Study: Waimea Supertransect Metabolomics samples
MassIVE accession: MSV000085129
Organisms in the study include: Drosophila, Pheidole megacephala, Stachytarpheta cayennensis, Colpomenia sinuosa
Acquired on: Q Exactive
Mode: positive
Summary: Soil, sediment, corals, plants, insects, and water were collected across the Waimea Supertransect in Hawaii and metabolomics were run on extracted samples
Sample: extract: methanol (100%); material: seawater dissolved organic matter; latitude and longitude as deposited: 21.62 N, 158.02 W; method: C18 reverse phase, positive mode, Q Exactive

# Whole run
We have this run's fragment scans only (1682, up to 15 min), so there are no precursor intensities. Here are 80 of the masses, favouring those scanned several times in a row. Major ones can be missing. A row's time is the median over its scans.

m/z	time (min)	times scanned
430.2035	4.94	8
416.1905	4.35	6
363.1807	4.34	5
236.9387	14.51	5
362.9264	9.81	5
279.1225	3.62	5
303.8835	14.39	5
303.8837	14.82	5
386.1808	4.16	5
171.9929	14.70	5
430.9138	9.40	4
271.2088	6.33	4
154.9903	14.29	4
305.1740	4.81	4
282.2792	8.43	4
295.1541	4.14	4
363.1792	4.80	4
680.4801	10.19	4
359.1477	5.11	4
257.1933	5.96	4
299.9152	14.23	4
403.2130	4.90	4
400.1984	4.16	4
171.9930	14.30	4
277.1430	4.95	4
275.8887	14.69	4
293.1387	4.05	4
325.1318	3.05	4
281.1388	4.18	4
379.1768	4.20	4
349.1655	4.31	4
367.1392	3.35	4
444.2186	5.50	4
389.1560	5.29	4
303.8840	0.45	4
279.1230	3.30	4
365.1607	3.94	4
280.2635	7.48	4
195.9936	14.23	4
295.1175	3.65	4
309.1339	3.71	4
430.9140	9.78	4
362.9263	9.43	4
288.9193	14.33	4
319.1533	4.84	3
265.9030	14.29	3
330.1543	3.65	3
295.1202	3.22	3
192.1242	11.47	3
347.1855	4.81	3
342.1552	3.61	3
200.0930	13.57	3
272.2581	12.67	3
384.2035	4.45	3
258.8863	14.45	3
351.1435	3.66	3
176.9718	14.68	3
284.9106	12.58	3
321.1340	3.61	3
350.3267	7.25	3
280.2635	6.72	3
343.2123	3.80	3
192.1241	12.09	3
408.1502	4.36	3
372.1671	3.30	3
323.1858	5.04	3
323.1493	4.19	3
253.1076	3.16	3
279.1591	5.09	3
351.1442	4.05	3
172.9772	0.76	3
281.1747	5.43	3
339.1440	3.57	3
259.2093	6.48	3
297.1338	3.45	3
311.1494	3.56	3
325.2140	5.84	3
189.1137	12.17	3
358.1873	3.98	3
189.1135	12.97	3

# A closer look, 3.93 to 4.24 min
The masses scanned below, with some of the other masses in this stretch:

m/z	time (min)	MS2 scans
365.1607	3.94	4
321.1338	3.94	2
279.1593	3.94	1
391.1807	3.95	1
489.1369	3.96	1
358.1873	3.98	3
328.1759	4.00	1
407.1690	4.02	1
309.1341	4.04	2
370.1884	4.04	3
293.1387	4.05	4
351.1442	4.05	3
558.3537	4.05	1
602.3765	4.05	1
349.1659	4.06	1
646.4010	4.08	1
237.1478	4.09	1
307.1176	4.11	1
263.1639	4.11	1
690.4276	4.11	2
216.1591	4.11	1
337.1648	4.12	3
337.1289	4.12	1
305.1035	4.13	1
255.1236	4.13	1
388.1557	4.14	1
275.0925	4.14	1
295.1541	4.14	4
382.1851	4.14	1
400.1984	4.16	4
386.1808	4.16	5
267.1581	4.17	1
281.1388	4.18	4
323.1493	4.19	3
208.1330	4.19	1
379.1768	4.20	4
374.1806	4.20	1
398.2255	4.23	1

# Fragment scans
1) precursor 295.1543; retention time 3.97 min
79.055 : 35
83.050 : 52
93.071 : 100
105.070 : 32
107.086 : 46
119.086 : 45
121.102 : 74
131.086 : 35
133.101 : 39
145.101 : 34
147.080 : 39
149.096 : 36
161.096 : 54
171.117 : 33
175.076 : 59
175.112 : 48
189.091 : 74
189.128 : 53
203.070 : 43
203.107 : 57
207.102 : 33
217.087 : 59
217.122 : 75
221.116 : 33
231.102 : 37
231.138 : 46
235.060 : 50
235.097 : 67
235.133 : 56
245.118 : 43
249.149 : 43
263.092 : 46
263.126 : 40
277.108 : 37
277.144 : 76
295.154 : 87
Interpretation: Tentative composition C16H23O5+.
Peaks:
- 295.154 C16H23O5+ precursor
- 277.144 C16H21O4+ (loss of H2O)
- 249.149 C15H21O3+ (loss of CH2O2)
- 245.118 C15H17O3+
- 235.133 C14H19O3+ (loss of C2H4O2)
- 235.097 C13H15O4+ (loss of C3H8O)
- 231.138 C15H19O2+ (loss of CH2O2 + H2O)
- 231.102 C14H15O3+
- 221.116 C13H17O3+ (loss of C3H6O2)
- 217.122 C14H17O2+ (loss of C2H6O3)
- 217.087 C13H13O3+
- 207.102 C12H15O3+ (loss of C4H8O2)
- 203.107 C13H15O2+ (loss of C3H8O3)
- 189.128 C13H17O+
- 189.091 C12H13O2+
- 175.112 C12H15O+
- 175.076 C11H11O2+
- 171.117 C13H15+
- 161.096 C11H13O+
- 149.096 C10H13O+
- 147.080 C10H11O+
- 145.101 C11H13+
- 133.101 C10H13+
- 131.086 C10H11+
- 121.102 C9H13+
- 119.086 C9H11+
- 107.086 C8H11+
- 105.070 C8H9+
- 93.071 C7H9+
- 83.050 C5H7O+
- 79.055 C6H7+

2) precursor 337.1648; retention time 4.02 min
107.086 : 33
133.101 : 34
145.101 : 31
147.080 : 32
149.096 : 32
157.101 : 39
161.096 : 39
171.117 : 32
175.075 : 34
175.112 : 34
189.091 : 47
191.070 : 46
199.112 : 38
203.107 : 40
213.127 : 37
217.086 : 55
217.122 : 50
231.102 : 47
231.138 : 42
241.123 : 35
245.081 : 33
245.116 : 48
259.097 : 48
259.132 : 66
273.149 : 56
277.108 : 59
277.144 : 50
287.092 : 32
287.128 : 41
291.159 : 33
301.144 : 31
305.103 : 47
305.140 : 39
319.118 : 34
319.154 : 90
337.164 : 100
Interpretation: Ion formula C18H25O6+; adduct and structure open.
Peaks:
- 337.164 C18H25O6+ precursor
- 319.154 C18H23O5+ (loss of H2O)
- 305.140 C17H21O5+ (loss of CH4O)
- 301.144 C18H21O4+ (loss of 2 H2O)
- 291.159 C17H23O4+ (loss of CH2O2)
- 287.128 C17H19O4+
- 277.144 C16H21O4+ (loss of C2H4O2)
- 277.108 C15H17O5+ (loss of C3H8O)
- 273.149 C17H21O3+ (loss of CH2O2 + H2O)
- 259.132 C16H19O3+ (loss of C2H6O3)
- 259.097 C15H15O4+
- 245.116 C15H17O3+ (loss of C3H8O3)
- 241.123 C16H17O2+
- 231.138 C15H19O2+
- 231.102 C14H15O3+
- 217.122 C14H17O2+
- 217.086 C13H13O3+
- 213.127 C15H17O+
- 203.107 C13H15O2+
- 199.112 C14H15O+
- 191.070 C11H11O3+
- 189.091 C12H13O2+
- 175.112 C12H15O+
- 175.075 C11H11O2+
- 171.117 C13H15+
- 161.096 C11H13O+
- 157.101 C12H13+
- 149.096 C10H13O+
- 147.080 C10H11O+
- 145.101 C11H13+
- 133.101 C10H13+
- 107.086 C8H11+

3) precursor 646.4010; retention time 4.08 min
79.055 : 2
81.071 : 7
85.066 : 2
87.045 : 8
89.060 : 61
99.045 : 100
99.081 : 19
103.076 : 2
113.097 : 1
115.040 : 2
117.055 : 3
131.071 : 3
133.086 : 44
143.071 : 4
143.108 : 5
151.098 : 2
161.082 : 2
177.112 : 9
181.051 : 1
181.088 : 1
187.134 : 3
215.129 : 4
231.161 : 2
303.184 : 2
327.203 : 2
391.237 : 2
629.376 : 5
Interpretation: C29H60NO14+; most likely C29H56O14 as [M+NH4]+. No structure assigned. Likely class: Carboxylic acids and derivatives.
Candidates for C29H56O14 [M+NH4]+, with the chance of each:
- C#CCOCCOCCOCCOCCOCCOCCOCCOCCOCCOCCOCCOCCOCCO, p=0.21
- not listed, p=0.79
Peaks:
- 629.376 C29H57O14+ (loss of NH3)
- 215.129 C11H19O4+
- 177.112 C8H17O4+
- 143.108 C8H15O2+
- 143.071 C7H11O3+
- 133.086 C6H13O3+
- 99.081 C6H11O+
- 99.045 C5H7O2+
- 89.060 C4H9O2+
- 87.045 C4H7O2+
- 81.071 C6H9+

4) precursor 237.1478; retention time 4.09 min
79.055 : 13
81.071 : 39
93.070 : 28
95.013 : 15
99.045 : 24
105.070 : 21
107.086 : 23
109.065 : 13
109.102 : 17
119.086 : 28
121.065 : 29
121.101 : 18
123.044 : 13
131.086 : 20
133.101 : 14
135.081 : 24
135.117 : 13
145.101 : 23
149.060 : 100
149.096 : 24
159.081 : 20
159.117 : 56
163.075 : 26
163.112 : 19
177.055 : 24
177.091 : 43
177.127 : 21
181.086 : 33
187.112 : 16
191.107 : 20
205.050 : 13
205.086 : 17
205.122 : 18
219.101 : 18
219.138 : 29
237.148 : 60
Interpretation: Ion formula C14H21O3+; adduct and structure open.
Peaks:
- 237.148 C14H21O3+ precursor
- 219.138 C14H19O2+ (loss of H2O)
- 205.122 C13H17O2+ (loss of CH4O)
- 191.107 C12H15O2+ (loss of C2H6O)
- 187.112 C13H15O+
- 181.086 C10H13O3+ (loss of C4H8)
- 177.127 C12H17O+ (loss of C2H4O2)
- 177.091 C11H13O2+ (loss of C3H8O)
- 163.112 C11H15O+ (loss of C3H6O2)
- 163.075 C10H11O2+ (loss of C4H10O)
- 159.117 C12H15+ (loss of C2H6O3)
- 159.081 C11H11O+
- 149.096 C10H13O+ (loss of C4H8O2)
- 149.060 C9H9O2+ (loss of C5H12O)
- 145.101 C11H13+ (loss of C3H8O3)
- 135.117 C10H15+
- 135.081 C9H11O+
- 133.101 C10H13+
- 131.086 C10H11+
- 123.044 C7H7O2+
- 121.101 C9H13+
- 121.065 C8H9O+
- 119.086 C9H11+
- 109.102 C8H13+
- 109.065 C7H9O+
- 107.086 C8H11+
- 105.070 C8H9+
- 99.045 C5H7O2+
- 95.013 C5H3O2+
- 93.070 C7H9+
- 81.071 C6H9+
- 79.055 C6H7+

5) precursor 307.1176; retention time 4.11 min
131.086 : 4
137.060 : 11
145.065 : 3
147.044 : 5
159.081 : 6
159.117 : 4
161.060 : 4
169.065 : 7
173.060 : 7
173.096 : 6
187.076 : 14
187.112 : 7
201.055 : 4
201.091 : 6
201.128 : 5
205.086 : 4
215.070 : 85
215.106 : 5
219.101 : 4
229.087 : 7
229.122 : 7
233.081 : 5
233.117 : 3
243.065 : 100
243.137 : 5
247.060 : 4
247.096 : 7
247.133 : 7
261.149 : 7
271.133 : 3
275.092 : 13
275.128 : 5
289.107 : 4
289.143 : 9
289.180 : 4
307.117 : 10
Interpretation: Ion formula C16H19O6+; adduct and structure open.
Peaks:
- 307.117 C16H19O6+ precursor
- 289.107 C16H17O5+ (loss of H2O)
- 275.092 C15H15O5+ (loss of CH4O)
- 247.096 C14H15O4+ (loss of C2H4O2)
- 243.065 C14H11O4+
- 233.081 C13H13O4+ (loss of C3H6O2)
- 229.122 C15H17O2+ (loss of CH2O4)
- 229.087 C14H13O3+ (loss of C2H6O3)
- 215.106 C14H15O2+ (loss of C2H4O4)
- 215.070 C13H11O3+ (loss of C3H8O3)
- 201.128 C14H17O+
- 201.091 C13H13O2+
- 201.055 C12H9O3+
- 187.112 C13H15O+
- 187.076 C12H11O2+
- 173.096 C12H13O+
- 173.060 C11H9O2+
- 169.065 C12H9O+
- 161.060 C10H9O2+
- 159.117 C12H15+
- 159.081 C11H11O+
- 147.044 C9H7O2+
- 137.060 C8H9O2+

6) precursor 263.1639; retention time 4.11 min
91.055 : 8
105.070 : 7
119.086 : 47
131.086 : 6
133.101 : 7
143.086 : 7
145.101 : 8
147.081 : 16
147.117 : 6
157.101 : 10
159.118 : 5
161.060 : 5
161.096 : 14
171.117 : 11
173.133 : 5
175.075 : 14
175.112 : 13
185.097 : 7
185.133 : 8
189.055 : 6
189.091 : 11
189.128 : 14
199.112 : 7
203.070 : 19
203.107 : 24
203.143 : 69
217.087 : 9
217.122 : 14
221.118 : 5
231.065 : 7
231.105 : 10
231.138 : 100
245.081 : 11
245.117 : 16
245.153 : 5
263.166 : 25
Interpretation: Ion formula C16H23O3+; adduct and structure open.
Peaks:
- 263.166 C16H23O3+ precursor
- 245.153 C16H21O2+ (loss of H2O)
- 231.138 C15H19O2+ (loss of CH4O)
- 221.118 C13H17O3+ (loss of C3H6)
- 217.122 C14H17O2+ (loss of C2H6O)
- 203.143 C14H19O+ (loss of C2H4O2)
- 203.107 C13H15O2+ (loss of C3H8O)
- 199.112 C14H15O+
- 189.128 C13H17O+ (loss of C3H6O2)
- 189.091 C12H13O2+ (loss of C4H10O)
- 185.133 C14H17+ (loss of C2H6O3)
- 185.097 C13H13O+
- 175.112 C12H15O+ (loss of C4H8O2)
- 175.075 C11H11O2+ (loss of C5H12O)
- 173.133 C13H17+ (loss of C3H6O3)
- 171.117 C13H15+ (loss of C3H8O3)
- 161.096 C11H13O+
- 161.060 C10H9O2+
- 159.118 C12H15+
- 157.101 C12H13+
- 147.117 C11H15+
- 147.081 C10H11O+
- 145.101 C11H13+
- 143.086 C11H11+
- 133.101 C10H13+
- 131.086 C10H11+
- 119.086 C9H11+
- 105.070 C8H9+
- 91.055 C7H7+

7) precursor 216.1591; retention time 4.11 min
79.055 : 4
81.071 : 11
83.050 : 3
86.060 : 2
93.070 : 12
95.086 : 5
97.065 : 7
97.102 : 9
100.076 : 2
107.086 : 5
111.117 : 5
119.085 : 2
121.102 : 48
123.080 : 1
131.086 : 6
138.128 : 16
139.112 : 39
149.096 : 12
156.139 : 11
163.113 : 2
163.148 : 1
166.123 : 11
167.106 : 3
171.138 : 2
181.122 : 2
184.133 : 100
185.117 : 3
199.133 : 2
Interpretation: C11H22NO3+; most likely C11H21NO3 as [M+H]+. No structure assigned. Likely class: Fatty Acyls.
Peaks:
- 184.133 C10H18NO2+ (loss of CH4O)
- 166.123 C10H16NO+
- 156.139 C9H18NO+ (loss of C2H4O2)
- 149.096 C10H13O+
- 139.112 C9H15O+ (loss of C2H7NO2)
- 138.128 C9H16N+ (loss of C2H6O3)
- 131.086 C10H11+
- 121.102 C9H13+
- 111.117 C8H15+
- 107.086 C8H11+
- 97.102 C7H13+
- 97.065 C6H9O+
- 95.086 C7H11+
- 93.070 C7H9+
- 81.071 C6H9+
- 79.055 C6H7+

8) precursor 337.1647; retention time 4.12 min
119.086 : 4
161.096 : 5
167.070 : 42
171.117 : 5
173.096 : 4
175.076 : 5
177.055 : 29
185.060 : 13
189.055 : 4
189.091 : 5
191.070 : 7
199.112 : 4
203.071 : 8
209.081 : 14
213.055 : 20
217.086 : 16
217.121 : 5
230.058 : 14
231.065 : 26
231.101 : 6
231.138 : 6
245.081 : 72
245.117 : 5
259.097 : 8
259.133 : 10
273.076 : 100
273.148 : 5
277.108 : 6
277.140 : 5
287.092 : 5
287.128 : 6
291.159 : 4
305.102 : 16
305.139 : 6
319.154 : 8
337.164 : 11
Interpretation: Likely calcium adduct ion: CaC12H29N2O6+.

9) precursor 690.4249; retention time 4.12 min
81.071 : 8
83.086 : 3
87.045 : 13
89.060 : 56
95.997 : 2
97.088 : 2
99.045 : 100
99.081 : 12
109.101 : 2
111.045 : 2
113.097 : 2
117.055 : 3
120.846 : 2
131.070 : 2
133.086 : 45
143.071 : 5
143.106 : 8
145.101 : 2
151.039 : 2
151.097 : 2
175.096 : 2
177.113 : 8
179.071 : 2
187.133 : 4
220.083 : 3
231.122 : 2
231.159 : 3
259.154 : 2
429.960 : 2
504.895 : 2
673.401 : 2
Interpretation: C31H64NO15+; most likely C31H60O15 as [M+NH4]+. No structure assigned. Likely class: Organooxygen compounds.
Candidates for C31H60O15 [M+NH4]+, with the chance of each:
- C#CCOCCOCCOCCOCCOCCOCCOCCOCCOCCOCCOCCOCCOCCOCCO, p=0.19
- C=CC(=O)OCCOCCOCCOCCOCCOCCOCCOCCOCCOCCOCCOCCOCCOCC, p=0.06
- not listed, p=0.75
Peaks:
- 187.133 C10H19O3+
- 177.113 C8H17O4+
- 143.106 C8H15O2+
- 143.071 C7H11O3+
- 133.086 C6H13O3+
- 99.081 C6H11O+
- 99.045 C5H7O2+
- 89.060 C4H9O2+
- 87.045 C4H7O2+
- 81.071 C6H9+

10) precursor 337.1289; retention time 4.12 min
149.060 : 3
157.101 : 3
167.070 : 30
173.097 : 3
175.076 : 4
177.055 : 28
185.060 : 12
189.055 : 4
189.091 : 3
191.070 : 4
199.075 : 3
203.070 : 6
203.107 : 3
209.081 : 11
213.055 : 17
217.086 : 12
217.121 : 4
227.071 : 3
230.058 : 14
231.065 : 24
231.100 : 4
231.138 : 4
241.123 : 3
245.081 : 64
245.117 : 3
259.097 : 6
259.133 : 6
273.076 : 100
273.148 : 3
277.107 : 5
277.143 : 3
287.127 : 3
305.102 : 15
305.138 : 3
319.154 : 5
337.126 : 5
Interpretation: C17H21O7+; most likely C17H20O7 as [M+H]+. No structure assigned.
Peaks:
- 337.126 C17H21O7+ precursor
- 305.102 C16H17O6+ (loss of CH4O)
- 277.107 C15H17O5+ (loss of C2H4O2)
- 273.076 C15H13O5+
- 259.133 C16H19O3+ (loss of CH2O4)
- 259.097 C15H15O4+ (loss of C2H6O3)
- 245.081 C14H13O4+ (loss of C3H8O3)
- 231.065 C13H11O4+
- 230.058 C13H10O4+•
- 217.086 C13H13O3+
- 209.081 C11H13O4+
- 203.070 C12H11O3+
- 191.070 C11H11O3+
- 185.060 C12H9O2+
- 177.055 C10H9O3+
- 167.070 C9H11O3+

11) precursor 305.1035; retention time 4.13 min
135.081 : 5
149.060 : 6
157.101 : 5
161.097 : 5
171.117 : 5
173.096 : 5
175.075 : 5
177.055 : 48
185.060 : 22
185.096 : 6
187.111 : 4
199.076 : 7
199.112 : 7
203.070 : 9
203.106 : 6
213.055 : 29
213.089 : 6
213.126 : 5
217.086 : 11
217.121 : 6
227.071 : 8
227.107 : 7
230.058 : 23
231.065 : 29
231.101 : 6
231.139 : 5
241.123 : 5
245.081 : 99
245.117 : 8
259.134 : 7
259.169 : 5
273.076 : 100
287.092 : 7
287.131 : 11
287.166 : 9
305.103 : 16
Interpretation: Ion formula C16H17O6+; adduct and structure open.
Peaks:
- 305.103 C16H17O6+ precursor
- 287.092 C16H15O5+ (loss of H2O)
- 273.076 C15H13O5+ (loss of CH4O)
- 245.081 C14H13O4+ (loss of C2H4O2)
- 231.101 C14H15O3+ (loss of C2H2O3)
- 231.065 C13H11O4+ (loss of C3H6O2)
- 230.058 C13H10O4+•
- 227.107 C15H15O2+ (loss of CH2O4)
- 227.071 C14H11O3+ (loss of C2H6O3)
- 217.086 C13H13O3+ (loss of C3H4O3)
- 213.055 C13H9O3+ (loss of C3H8O3)
- 203.106 C13H15O2+
- 203.070 C12H11O3+
- 199.112 C14H15O+
- 199.076 C13H11O2+
- 187.111 C13H15O+
- 185.096 C13H13O+
- 185.060 C12H9O2+
- 177.055 C10H9O3+
- 175.075 C11H11O2+
- 173.096 C12H13O+
- 171.117 C13H15+
- 161.097 C11H13O+
- 157.101 C12H13+
- 149.060 C9H9O2+
- 135.081 C9H11O+

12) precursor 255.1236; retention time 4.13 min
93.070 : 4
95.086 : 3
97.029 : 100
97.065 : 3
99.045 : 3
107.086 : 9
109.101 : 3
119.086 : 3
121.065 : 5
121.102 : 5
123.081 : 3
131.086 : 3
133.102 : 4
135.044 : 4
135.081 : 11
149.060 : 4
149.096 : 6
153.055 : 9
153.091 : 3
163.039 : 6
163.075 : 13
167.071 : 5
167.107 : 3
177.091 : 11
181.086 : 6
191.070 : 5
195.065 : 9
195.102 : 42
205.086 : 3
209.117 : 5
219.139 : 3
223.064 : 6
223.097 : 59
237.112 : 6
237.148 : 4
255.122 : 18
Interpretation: Ion formula C13H19O5+; adduct and structure open.
Peaks:
- 255.122 C13H19O5+ precursor
- 237.112 C13H17O4+ (loss of H2O)
- 223.097 C12H15O4+ (loss of CH4O)
- 209.117 C12H17O3+ (loss of CH2O2)
- 195.102 C11H15O3+ (loss of C2H4O2)
- 195.065 C10H11O4+ (loss of C3H8O)
- 191.070 C11H11O3+
- 181.086 C10H13O3+ (loss of C3H6O2)
- 177.091 C11H13O2+ (loss of C2H6O3)
- 167.071 C9H11O3+ (loss of C4H8O2)
- 163.075 C10H11O2+ (loss of C3H8O3)
- 153.055 C8H9O3+
- 149.096 C10H13O+
- 149.060 C9H9O2+
- 135.081 C9H11O+
- 135.044 C8H7O2+
- 121.102 C9H13+
- 121.065 C8H9O+
- 107.086 C8H11+
- 97.029 C5H5O2+
- 93.070 C7H9+

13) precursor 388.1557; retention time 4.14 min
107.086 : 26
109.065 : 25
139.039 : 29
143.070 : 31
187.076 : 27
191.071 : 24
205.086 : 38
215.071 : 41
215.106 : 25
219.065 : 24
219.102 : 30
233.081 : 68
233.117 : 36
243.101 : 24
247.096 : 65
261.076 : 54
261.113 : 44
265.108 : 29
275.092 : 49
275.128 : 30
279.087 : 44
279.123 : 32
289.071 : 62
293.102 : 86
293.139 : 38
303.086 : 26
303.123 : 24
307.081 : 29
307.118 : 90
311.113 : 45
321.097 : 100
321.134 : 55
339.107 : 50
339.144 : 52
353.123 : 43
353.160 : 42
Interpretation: Likely metal adduct ion.

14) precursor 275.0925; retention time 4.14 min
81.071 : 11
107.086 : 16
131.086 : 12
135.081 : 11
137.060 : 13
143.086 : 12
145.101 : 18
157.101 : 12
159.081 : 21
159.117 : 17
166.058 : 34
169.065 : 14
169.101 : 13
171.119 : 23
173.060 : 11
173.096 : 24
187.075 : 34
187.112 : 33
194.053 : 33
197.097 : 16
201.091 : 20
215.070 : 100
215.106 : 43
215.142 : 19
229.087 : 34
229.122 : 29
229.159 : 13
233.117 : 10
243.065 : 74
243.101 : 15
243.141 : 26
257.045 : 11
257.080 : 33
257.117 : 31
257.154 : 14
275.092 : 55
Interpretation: Ion formula C15H15O5+; adduct and structure open.
Peaks:
- 275.092 C15H15O5+ precursor
- 257.080 C15H13O4+ (loss of H2O)
- 243.065 C14H11O4+ (loss of CH4O)
- 229.087 C14H13O3+ (loss of CH2O2)
- 215.070 C13H11O3+ (loss of C2H4O2)
- 201.091 C13H13O2+ (loss of C2H2O3)
- 197.097 C14H13O+ (loss of CH2O4)
- 187.112 C13H15O+ (loss of C2O4)
- 187.075 C12H11O2+ (loss of C3H4O3)
- 173.096 C12H13O+
- 173.060 C11H9O2+
- 169.101 C13H13+
- 169.065 C12H9O+
- 159.117 C12H15+
- 159.081 C11H11O+
- 157.101 C12H13+
- 145.101 C11H13+
- 143.086 C11H11+
- 137.060 C8H9O2+
- 135.081 C9H11O+
- 131.086 C10H11+
- 107.086 C8H11+
- 81.071 C6H9+

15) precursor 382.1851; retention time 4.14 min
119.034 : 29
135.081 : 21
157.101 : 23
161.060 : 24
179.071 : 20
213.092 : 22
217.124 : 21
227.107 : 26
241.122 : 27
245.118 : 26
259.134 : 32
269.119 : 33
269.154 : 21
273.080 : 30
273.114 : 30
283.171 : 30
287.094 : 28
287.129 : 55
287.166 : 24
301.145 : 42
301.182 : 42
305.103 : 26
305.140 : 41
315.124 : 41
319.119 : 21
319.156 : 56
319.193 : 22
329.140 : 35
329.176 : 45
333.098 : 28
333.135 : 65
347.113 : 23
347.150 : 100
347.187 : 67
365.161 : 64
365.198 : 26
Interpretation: Tentative composition C19H28NO7+. Another ion of the same compound would help confirm this.
Peaks:
- 365.161 C19H25O7+ (loss of NH3)
- 347.150 C19H23O6+ (loss of H2O + NH3)
- 333.135 C18H21O6+
- 329.140 C19H21O5+ (loss of 2 H2O + NH3)
- 319.156 C18H23O5+ (loss of CH5NO2)
- 319.119 C17H19O6+
- 315.124 C18H19O5+
- 305.140 C17H21O5+ (loss of C2H7NO2)
- 305.103 C16H17O6+
- 301.145 C18H21O4+
- 287.166 C18H23O3+ (loss of CH5NO4)
- 287.129 C17H19O4+
- 287.094 C16H15O5+
- 273.114 C16H17O4+
- 269.154 C18H21O2+
- 269.119 C17H17O3+
- 259.134 C16H19O3+
- 245.118 C15H17O3+
- 241.122 C16H17O2+
- 217.124 C14H17O2+
- 179.071 C10H11O3+
- 161.060 C10H9O2+
- 157.101 C12H13+
- 135.081 C9H11O+
- 119.034 C4H7O4+

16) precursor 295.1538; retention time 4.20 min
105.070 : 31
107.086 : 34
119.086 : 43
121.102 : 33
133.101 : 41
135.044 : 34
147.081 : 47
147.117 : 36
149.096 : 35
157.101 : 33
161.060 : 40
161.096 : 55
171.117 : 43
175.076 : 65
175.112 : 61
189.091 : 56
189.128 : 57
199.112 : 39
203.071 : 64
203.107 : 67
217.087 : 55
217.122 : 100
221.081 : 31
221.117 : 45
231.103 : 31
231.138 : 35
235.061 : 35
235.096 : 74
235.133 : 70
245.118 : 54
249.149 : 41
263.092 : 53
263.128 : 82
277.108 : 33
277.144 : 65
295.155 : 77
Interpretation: Ion formula C16H23O5+; adduct and structure open.
Peaks:
- 295.155 C16H23O5+ precursor
- 277.144 C16H21O4+ (loss of H2O)
- 263.128 C15H19O4+ (loss of CH4O)
- 249.149 C15H21O3+ (loss of CH2O2)
- 245.118 C15H17O3+
- 235.133 C14H19O3+ (loss of C2H4O2)
- 235.096 C13H15O4+ (loss of C3H8O)
- 231.138 C15H19O2+ (loss of CH2O2 + H2O)
- 231.103 C14H15O3+
- 221.117 C13H17O3+ (loss of C3H6O2)
- 221.081 C12H13O4+ (loss of C4H10O)
- 217.122 C14H17O2+ (loss of C2H6O3)
- 217.087 C13H13O3+
- 203.107 C13H15O2+ (loss of C3H8O3)
- 199.112 C14H15O+
- 189.128 C13H17O+
- 189.091 C12H13O2+
- 175.112 C12H15O+
- 175.076 C11H11O2+
- 171.117 C13H15+
- 161.096 C11H13O+
- 161.060 C10H9O2+
- 157.101 C12H13+
- 149.096 C10H13O+
- 147.117 C11H15+
- 147.081 C10H11O+
- 135.044 C8H7O2+
- 133.101 C10H13+
- 121.102 C9H13+
- 119.086 C9H11+
- 107.086 C8H11+
- 105.070 C8H9+

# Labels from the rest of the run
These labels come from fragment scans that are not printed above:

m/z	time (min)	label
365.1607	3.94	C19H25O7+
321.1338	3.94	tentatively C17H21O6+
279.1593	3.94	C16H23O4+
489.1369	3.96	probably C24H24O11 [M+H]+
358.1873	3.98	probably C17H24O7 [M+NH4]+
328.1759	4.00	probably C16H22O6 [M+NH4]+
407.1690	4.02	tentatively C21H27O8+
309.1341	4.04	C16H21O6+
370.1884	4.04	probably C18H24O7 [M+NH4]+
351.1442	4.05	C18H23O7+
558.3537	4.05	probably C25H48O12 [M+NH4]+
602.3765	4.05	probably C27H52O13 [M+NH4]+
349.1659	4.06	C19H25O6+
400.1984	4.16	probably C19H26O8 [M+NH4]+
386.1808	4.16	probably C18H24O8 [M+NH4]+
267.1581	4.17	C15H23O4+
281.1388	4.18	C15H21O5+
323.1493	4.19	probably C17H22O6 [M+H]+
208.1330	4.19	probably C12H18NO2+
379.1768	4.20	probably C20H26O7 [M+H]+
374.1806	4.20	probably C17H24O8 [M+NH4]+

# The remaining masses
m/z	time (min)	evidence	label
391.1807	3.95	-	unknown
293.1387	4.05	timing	probably [M+H-H2O]+ of the molecule that gives 328.1759 (C16H22O6)
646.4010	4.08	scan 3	probably C29H56O14 [M+NH4]+
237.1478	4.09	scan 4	C14H21O3+
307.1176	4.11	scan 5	C16H19O6+
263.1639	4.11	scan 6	C16H23O3+
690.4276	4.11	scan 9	probably C31H60O15 [M+NH4]+
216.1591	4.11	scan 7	probably C11H21NO3 [M+H]+
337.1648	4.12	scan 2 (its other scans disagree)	C18H25O6+
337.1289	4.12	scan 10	probably C17H20O7 [M+H]+
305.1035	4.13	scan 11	C16H17O6+
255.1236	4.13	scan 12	C13H19O5+
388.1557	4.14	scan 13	probably a metal adduct ion
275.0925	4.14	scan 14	C15H15O5+
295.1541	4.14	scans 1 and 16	tentatively C16H23O5+
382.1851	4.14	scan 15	tentatively C19H28NO7+
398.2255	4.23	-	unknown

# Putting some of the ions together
- At 4.00 min, 2 masses probably come from one molecule, C16H22O6: 328.1759 [M+NH4]+ and 293.1387 [M+H-H2O]+.